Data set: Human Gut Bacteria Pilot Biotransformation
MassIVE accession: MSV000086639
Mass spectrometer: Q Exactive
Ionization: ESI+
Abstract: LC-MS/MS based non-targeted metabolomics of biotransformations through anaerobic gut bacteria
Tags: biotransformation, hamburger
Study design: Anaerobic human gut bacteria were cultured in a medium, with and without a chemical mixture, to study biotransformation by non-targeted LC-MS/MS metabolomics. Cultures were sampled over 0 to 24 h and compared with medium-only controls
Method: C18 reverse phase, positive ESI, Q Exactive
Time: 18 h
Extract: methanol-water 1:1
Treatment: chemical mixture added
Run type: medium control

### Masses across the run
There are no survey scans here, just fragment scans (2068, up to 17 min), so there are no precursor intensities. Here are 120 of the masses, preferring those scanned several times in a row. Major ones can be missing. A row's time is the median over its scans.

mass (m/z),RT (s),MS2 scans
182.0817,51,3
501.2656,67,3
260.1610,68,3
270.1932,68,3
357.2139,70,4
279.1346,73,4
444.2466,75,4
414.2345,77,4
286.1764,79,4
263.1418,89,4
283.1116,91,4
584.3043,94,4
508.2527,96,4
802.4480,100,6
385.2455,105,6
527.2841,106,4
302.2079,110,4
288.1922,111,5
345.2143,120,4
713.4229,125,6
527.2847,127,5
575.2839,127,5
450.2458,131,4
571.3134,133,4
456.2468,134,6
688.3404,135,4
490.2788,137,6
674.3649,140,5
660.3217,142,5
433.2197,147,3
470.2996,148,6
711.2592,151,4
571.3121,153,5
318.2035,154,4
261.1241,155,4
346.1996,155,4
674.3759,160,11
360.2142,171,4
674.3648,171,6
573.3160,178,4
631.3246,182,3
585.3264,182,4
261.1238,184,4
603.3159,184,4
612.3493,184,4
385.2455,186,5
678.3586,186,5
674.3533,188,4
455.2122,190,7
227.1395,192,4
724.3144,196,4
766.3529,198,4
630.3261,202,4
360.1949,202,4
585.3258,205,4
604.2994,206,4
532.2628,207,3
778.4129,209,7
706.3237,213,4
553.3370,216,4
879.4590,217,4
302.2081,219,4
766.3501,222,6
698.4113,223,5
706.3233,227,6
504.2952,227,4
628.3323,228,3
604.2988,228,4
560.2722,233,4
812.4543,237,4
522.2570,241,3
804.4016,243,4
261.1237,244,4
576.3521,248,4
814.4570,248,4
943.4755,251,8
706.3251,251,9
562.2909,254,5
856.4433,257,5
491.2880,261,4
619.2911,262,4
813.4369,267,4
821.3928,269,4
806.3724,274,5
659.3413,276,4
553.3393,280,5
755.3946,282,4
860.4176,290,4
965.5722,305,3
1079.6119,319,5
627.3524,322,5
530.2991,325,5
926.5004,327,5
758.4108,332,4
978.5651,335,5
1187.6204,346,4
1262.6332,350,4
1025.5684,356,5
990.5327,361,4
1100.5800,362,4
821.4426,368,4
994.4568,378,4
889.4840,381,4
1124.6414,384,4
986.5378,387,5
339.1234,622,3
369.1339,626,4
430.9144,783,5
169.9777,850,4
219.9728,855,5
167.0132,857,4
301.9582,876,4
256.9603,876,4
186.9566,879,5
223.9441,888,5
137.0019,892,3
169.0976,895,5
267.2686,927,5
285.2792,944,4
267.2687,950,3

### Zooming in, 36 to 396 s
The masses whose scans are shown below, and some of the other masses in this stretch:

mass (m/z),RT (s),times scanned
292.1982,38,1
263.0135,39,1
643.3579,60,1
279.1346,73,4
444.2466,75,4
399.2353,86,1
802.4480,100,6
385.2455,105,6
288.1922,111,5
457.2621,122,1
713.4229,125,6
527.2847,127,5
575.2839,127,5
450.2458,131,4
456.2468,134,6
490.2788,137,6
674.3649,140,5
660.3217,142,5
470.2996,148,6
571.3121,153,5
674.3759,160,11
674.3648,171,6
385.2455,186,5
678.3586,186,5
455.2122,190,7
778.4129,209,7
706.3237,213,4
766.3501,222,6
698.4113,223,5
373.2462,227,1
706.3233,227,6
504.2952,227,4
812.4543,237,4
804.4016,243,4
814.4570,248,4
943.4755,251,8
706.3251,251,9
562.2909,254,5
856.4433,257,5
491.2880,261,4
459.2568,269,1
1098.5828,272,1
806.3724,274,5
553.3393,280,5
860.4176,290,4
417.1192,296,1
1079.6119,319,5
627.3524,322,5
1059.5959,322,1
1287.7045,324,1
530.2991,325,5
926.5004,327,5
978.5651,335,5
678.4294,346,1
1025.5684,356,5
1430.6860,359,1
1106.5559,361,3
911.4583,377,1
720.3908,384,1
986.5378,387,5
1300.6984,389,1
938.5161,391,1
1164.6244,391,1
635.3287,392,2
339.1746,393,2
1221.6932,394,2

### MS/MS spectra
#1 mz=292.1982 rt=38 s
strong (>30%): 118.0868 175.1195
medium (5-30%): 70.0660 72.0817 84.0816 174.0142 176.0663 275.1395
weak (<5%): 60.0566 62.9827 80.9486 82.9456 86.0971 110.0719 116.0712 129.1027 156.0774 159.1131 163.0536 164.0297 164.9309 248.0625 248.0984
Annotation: Fragments with one fitting formula: 118.0868 C5H12NO2+, 84.0816 C5H10N+. No confident formula. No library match.

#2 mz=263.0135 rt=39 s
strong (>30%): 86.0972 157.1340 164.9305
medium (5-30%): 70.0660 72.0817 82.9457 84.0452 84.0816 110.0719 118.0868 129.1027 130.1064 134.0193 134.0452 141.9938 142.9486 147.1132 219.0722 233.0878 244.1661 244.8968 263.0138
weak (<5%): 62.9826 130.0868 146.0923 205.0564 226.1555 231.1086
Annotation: The ion is C6H12N2NaO4S2+.

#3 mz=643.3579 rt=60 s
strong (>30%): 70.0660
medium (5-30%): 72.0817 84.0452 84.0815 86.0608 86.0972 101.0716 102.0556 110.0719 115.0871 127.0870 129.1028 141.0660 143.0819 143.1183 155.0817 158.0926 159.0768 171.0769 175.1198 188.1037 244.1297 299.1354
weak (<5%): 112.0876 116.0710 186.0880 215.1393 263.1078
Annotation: Fragments with one fitting formula: 171.0769 C7H11N2O3+, 159.0768 C6H11N2O3+, 158.0926 C6H12N3O2+, 155.0817 C7H11N2O2+, 143.1183 C7H15N2O+, 143.0819 C6H11N2O2+, 141.0660 C6H9N2O2+, 129.1028 C6H13N2O+, 127.0870 C6H11N2O+, 115.0871 C5H11N2O+, 110.0719 C5H8N3+, 102.0556 C4H8NO2+, 101.0716 C4H9N2O+, 86.0972 C5H12N+, 86.0608 C4H8NO+, 84.0815 C5H10N+, 84.0452 C4H6NO+. Often a marker: 110.0719 (histidine immonium), 86.0972 (leucine or isoleucine immonium); isomers are possible. No confident formula. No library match.

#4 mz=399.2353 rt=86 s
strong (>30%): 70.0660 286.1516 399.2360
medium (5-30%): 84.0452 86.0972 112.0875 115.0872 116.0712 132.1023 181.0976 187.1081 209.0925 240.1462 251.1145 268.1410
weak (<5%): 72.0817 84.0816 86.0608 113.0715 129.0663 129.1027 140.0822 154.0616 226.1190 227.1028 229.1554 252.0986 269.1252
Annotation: Likely magnesium adduct ion: MgC18H35N2O6+. Estimated probability 0.51.

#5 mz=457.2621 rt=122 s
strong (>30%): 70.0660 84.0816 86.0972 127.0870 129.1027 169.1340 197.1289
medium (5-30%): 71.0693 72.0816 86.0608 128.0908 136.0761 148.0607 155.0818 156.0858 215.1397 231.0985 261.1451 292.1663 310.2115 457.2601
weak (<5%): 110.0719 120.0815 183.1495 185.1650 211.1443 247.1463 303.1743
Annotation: Fragments with one fitting formula: 169.1340 C9H17N2O+, 155.0818 C7H11N2O2+, 148.0607 C5H10NO4+, 136.0761 C8H10NO+, 129.1027 C6H13N2O+, 127.0870 C6H11N2O+, 86.0972 C5H12N+, 86.0608 C4H8NO+, 84.0816 C5H10N+, 72.0816 C4H10N+. Often a marker: 86.0972 (leucine or isoleucine immonium), 84.0816 (lysine or pipecolate immonium); isomers are possible. No confident formula. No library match.

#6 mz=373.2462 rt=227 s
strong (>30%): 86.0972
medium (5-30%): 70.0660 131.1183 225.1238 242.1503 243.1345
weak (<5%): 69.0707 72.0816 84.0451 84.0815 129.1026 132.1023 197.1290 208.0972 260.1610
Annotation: Tentatively Gln-Leu-Ile, CCC(C)C(NC(=O)C(CC(C)C)NC(=O)C(N)CCC(N)=O)C(=O)O or a related isomer (C17H32N4O5, [M+H]+). Estimated probability 0.51. Likely class: Carboxylic acids and derivatives.
Annotated peaks: m/z 260.1610 C11H22N3O4+; m/z 243.1345 C11H19N2O4+; m/z 242.1503 C11H20N3O3+; m/z 225.1238 C11H17N2O3+; m/z 197.1290 C10H17N2O2+; m/z 132.1023 C6H14NO2+; m/z 131.1183 C6H15N2O+; m/z 86.0972 C5H12N+; m/z 70.0660 C4H8N+

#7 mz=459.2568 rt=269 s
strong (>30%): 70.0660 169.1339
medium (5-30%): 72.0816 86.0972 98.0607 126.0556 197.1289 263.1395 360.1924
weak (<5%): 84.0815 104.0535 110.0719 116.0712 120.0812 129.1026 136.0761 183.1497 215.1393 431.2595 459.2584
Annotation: Fragments with one fitting formula: 169.1339 C9H17N2O+, 126.0556 C6H8NO2+, 98.0607 C5H8NO+, 86.0972 C5H12N+, 72.0816 C4H10N+. Often a marker: 86.0972 (leucine or isoleucine immonium); isomers are possible. No confident formula. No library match.

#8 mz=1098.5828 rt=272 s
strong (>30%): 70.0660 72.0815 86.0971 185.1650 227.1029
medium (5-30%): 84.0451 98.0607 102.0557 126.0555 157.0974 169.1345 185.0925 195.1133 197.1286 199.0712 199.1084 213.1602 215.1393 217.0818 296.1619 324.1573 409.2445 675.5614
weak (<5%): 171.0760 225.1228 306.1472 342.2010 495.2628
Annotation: Fragments with one fitting formula: 169.1345 C9H17N2O+, 157.0974 C7H13N2O2+, 126.0555 C6H8NO2+, 102.0557 C4H8NO2+, 98.0607 C5H8NO+, 86.0971 C5H12N+, 84.0451 C4H6NO+, 72.0815 C4H10N+. Often a marker: 86.0971 (leucine or isoleucine immonium); isomers are possible. No confident formula. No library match.

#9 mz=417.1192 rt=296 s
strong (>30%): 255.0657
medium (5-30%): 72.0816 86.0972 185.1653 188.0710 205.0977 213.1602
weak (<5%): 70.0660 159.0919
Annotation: Precursor loses C6H10O5 to 255.0657. Fragments with one fitting formula: 86.0972 C5H12N+. Often a marker: 86.0972 (leucine or isoleucine immonium); isomers are possible. No confident formula. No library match.

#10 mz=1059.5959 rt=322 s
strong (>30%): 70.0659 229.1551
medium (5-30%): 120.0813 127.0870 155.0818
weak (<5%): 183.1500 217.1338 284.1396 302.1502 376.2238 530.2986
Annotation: Fragments with one fitting formula: 155.0818 C7H11N2O2+, 127.0870 C6H11N2O+, 120.0813 C8H10N+. No confident formula. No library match.

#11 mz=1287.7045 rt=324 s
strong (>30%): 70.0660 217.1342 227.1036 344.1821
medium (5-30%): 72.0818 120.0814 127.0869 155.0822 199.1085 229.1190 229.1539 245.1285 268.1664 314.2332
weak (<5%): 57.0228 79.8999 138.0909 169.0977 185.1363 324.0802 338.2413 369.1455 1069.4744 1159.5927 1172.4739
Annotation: Fragments with one fitting formula: 155.0822 C7H11N2O2+, 127.0869 C6H11N2O+, 120.0814 C8H10N+. No confident formula. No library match.

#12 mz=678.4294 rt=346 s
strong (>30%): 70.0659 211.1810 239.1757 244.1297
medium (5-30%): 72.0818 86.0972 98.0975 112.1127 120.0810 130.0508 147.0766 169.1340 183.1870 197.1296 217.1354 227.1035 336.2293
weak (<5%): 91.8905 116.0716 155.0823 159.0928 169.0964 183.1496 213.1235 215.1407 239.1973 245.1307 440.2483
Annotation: Fragments with one fitting formula: 169.1340 C9H17N2O+, 147.0766 C5H11N2O3+, 130.0508 C5H8NO3+, 120.0810 C8H10N+, 112.1127 C7H14N+, 86.0972 C5H12N+, 70.0659 C4H8N+. Often a marker: 70.0659 (proline immonium); isomers are possible. No confident formula. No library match.

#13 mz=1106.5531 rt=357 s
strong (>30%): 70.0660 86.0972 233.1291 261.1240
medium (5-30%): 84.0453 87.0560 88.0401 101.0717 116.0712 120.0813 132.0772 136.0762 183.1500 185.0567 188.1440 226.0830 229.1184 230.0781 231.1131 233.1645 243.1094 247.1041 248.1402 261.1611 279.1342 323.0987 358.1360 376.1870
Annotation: Best ion formula, uncertain: C53H76N11O15+. Estimated probability 0.71.
Annotated peaks: m/z 376.1870 C19H26N3O5+; m/z 279.1342 C14H19N2O4+; m/z 261.1611 C15H21N2O2+; m/z 261.1240 C14H17N2O3+; m/z 248.1402 C13H18N3O2+; m/z 247.1041 C8H15N4O5+; m/z 243.1094 C9H15N4O4+; m/z 233.1645 C12H19N5+•; m/z 233.1291 C13H17N2O2+; m/z 231.1131 C13H15N2O2+; m/z 230.0781 C8H12N3O5+; m/z 229.1184 C10H17N2O4+; m/z 226.0830 C9H12N3O4+; m/z 188.1440 C13H18N+; m/z 183.1500 C10H19N2O+; m/z 136.0762 C8H10NO+; m/z 132.0772 C4H10N3O2+; m/z 120.0813 C8H10N+; m/z 116.0712 C5H10NO2+; m/z 101.0717 C4H9N2O+; m/z 88.0401 C3H6NO2+; m/z 87.0560 C3H7N2O+; m/z 86.0972 C5H12N+; m/z 84.0453 C4H6NO+; m/z 70.0660 C4H8N+

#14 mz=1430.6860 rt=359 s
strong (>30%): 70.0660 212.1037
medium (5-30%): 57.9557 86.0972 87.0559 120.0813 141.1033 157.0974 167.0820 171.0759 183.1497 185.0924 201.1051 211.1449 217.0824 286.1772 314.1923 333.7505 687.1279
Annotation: Fragments with one fitting formula: 167.0820 C8H11N2O2+, 157.0974 C7H13N2O2+, 120.0813 C8H10N+, 87.0559 C3H7N2O+, 86.0972 C5H12N+. Often a marker: 120.0813 (phenylalanine immonium); isomers are possible. No confident formula. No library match.

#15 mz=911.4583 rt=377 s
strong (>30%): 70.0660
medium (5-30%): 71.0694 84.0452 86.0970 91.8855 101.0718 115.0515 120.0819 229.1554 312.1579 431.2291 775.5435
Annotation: Fragments with one fitting formula: 101.0718 C4H9N2O+, 86.0970 C5H12N+, 84.0452 C4H6NO+. No confident formula. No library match.

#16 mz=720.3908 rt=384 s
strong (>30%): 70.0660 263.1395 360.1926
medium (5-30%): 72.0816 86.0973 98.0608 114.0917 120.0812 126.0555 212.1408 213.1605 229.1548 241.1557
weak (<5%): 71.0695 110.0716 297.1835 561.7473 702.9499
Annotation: Best ion formula, uncertain: C32H55N7NaO10+. This spectrum alone may not be enough to confirm it. Estimated probability 0.51.
Annotated peaks: m/z 263.1395 C14H19N2O3+; m/z 241.1557 C12H21N2O3+; m/z 229.1548 C11H21N2O3+; m/z 213.1605 C11H21N2O2+; m/z 126.0555 C6H8NO2+; m/z 120.0812 C8H10N+; m/z 114.0917 C6H12NO+; m/z 110.0716 C5H8N3+; m/z 98.0608 C5H8NO+; m/z 86.0973 C5H12N+; m/z 72.0816 C4H10N+; m/z 70.0660 C4H8N+

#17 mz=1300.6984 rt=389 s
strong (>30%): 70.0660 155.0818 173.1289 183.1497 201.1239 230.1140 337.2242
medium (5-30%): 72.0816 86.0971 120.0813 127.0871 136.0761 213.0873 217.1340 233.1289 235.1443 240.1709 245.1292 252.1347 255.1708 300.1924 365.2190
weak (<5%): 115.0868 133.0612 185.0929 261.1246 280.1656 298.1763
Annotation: Best ion formula, uncertain: C64H94N13O16+. Estimated probability 0.59.
Annotated peaks: m/z 300.1924 C14H26N3O4+; m/z 255.1708 C13H23N2O3+; m/z 252.1347 C12H18N3O3+; m/z 245.1292 C14H17N2O2+; m/z 240.1709 C12H22N3O2+; m/z 235.1443 C13H19N2O2+; m/z 233.1289 C13H17N2O2+; m/z 230.1140 C9H16N3O4+; m/z 217.1340 C13H17N2O+; m/z 213.0873 C9H13N2O4+; m/z 201.1239 C9H17N2O3+; m/z 183.1497 C10H19N2O+; m/z 173.1289 C8H17N2O2+; m/z 155.0818 C7H11N2O2+; m/z 136.0761 C8H10NO+; m/z 133.0612 C4H9N2O3+; m/z 127.0871 C6H11N2O+; m/z 120.0813 C8H10N+; m/z 115.0868 C5H11N2O+; m/z 86.0971 C5H12N+; m/z 72.0816 C4H10N+; m/z 70.0660 C4H8N+

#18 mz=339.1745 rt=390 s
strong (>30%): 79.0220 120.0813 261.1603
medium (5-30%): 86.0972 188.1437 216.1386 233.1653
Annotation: Ranked ion formulas (unconfirmed): C17H27N2O3S+ 0.86. If right, neutral C17H26N2O3S, [M+H]+. Assuming C17H27N2O3S+: assigned ions: 261.1603 C15H21N2O2+, 233.1653 C14H21N2O+, 216.1386 C14H18NO+, 188.1437 C13H18N+, 120.0813 C8H10N+, 86.0972 C5H12N+, 79.0220 C2H7OS+. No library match.

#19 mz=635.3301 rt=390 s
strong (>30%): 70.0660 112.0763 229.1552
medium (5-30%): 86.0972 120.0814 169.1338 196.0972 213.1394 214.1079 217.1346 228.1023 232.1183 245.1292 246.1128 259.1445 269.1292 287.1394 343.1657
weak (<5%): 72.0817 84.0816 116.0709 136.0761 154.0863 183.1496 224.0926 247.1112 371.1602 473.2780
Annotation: Ion C31H47N4O10+, likely [M+H]+ of C31H46N4O10; structure open. Estimated probability 0.76.
Annotated peaks: m/z 371.1602 C20H23N2O5+; m/z 343.1657 C19H23N2O4+; m/z 287.1394 C16H19N2O3+; m/z 269.1292 C16H17N2O2+; m/z 259.1445 C15H19N2O2+; m/z 246.1128 C14H16NO3+; m/z 245.1292 C14H17N2O2+; m/z 232.1183 C10H18NO5+; m/z 229.1552 C11H21N2O3+; m/z 228.1023 C14H14NO2+; m/z 224.0926 C11H14NO4+; m/z 217.1346 C13H17N2O+; m/z 214.1079 C10H16NO4+; m/z 213.1394 C14H17N2+; m/z 196.0972 C10H14NO3+; m/z 169.1338 C9H17N2O+; m/z 120.0814 C8H10N+; m/z 112.0763 C6H10NO+; m/z 86.0972 C5H12N+; m/z 72.0817 C4H10N+; m/z 70.0660 C4H8N+

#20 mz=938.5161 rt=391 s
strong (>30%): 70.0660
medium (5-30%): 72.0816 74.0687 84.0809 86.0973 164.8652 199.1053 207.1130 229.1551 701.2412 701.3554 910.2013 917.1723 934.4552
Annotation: Fragments with one fitting formula: 86.0973 C5H12N+, 84.0809 C5H10N+, 72.0816 C4H10N+. No confident formula. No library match.

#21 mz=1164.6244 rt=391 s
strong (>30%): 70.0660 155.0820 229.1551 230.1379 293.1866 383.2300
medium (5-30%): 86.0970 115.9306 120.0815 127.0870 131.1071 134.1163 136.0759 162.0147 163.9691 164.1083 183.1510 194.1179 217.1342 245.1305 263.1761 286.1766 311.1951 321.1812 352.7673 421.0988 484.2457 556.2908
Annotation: Fragments with one fitting formula: 155.0820 C7H11N2O2+, 136.0759 C8H10NO+, 131.1071 C7H15O2+, 127.0870 C6H11N2O+, 120.0815 C8H10N+, 86.0970 C5H12N+. Often a marker: 136.0759 (tyrosine immonium), 120.0815 (phenylalanine immonium); isomers are possible. No confident formula. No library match.

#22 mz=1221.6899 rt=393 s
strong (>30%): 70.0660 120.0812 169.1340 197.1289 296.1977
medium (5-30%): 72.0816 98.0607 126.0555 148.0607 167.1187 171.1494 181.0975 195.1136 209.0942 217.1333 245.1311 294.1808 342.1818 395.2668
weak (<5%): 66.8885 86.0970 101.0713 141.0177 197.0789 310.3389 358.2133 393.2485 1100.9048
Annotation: Fragments with one fitting formula: 171.1494 C9H19N2O+, 169.1340 C9H17N2O+, 167.1187 C9H15N2O+, 126.0555 C6H8NO2+, 120.0812 C8H10N+, 98.0607 C5H8NO+. Often a marker: 120.0812 (phenylalanine immonium); isomers are possible. No confident formula. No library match.

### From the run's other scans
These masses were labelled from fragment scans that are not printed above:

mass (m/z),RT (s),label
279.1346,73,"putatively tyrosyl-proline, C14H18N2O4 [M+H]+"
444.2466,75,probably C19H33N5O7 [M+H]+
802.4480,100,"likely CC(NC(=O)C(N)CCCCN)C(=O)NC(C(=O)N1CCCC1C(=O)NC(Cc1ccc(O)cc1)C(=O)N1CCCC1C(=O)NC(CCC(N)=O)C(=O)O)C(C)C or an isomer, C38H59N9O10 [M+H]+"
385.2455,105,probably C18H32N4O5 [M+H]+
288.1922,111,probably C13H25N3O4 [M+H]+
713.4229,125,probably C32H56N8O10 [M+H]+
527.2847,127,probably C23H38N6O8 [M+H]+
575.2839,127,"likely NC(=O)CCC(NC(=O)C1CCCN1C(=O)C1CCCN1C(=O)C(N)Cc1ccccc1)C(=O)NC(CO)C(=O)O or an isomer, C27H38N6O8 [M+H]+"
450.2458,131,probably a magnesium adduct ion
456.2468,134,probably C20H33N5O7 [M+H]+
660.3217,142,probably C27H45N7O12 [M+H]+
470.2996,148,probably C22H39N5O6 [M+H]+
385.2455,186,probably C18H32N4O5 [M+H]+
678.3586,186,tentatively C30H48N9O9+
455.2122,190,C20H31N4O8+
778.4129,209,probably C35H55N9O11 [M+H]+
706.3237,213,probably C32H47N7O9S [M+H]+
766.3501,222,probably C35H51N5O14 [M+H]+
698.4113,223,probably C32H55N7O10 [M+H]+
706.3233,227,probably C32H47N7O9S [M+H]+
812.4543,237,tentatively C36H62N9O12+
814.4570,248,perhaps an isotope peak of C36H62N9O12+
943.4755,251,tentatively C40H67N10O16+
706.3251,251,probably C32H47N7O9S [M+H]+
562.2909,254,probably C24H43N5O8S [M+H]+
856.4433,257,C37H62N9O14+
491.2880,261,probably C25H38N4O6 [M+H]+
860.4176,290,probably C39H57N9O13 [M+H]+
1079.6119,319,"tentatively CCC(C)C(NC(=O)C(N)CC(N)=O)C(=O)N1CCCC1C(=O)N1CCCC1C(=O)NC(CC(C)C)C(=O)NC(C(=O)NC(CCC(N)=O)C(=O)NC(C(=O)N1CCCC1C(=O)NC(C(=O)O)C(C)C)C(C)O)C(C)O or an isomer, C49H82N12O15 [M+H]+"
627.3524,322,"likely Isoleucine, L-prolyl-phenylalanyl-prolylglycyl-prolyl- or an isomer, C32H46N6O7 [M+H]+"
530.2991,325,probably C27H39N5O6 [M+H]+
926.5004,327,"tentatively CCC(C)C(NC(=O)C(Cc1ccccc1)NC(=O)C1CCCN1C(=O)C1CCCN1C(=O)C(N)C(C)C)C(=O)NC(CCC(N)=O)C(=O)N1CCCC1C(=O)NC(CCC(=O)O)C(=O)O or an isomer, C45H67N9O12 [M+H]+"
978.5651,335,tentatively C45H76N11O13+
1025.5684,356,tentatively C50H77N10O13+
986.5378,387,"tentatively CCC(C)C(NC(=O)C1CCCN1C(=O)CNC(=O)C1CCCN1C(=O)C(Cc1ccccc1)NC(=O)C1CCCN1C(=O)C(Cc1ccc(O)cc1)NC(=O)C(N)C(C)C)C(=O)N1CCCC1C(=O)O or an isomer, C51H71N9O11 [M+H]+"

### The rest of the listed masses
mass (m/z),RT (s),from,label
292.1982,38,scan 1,unknown
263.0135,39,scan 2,probably C6H12N2NaO4S2+
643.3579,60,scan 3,unknown
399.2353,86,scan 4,probably a magnesium adduct ion
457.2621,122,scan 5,unknown
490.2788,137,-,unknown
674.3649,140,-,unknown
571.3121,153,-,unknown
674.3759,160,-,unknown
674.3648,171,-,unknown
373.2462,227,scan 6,"tentatively Gln-Leu-Ile or an isomer, C17H32N4O5 [M+H]+"
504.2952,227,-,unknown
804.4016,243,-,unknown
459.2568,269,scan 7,unknown
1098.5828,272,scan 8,unknown
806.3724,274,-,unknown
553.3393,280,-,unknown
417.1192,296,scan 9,unknown
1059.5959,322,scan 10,unknown
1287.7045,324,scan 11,unknown
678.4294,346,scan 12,unknown
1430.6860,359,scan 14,unknown
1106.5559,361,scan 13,tentatively C53H76N11O15+
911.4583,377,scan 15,unknown
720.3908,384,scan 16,tentatively C32H55N7NaO10+
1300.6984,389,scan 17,tentatively C64H94N13O16+
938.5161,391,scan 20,unknown
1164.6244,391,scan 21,unknown
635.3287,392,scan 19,probably C31H46N4O10 [M+H]+
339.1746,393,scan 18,unknown
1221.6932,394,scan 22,unknown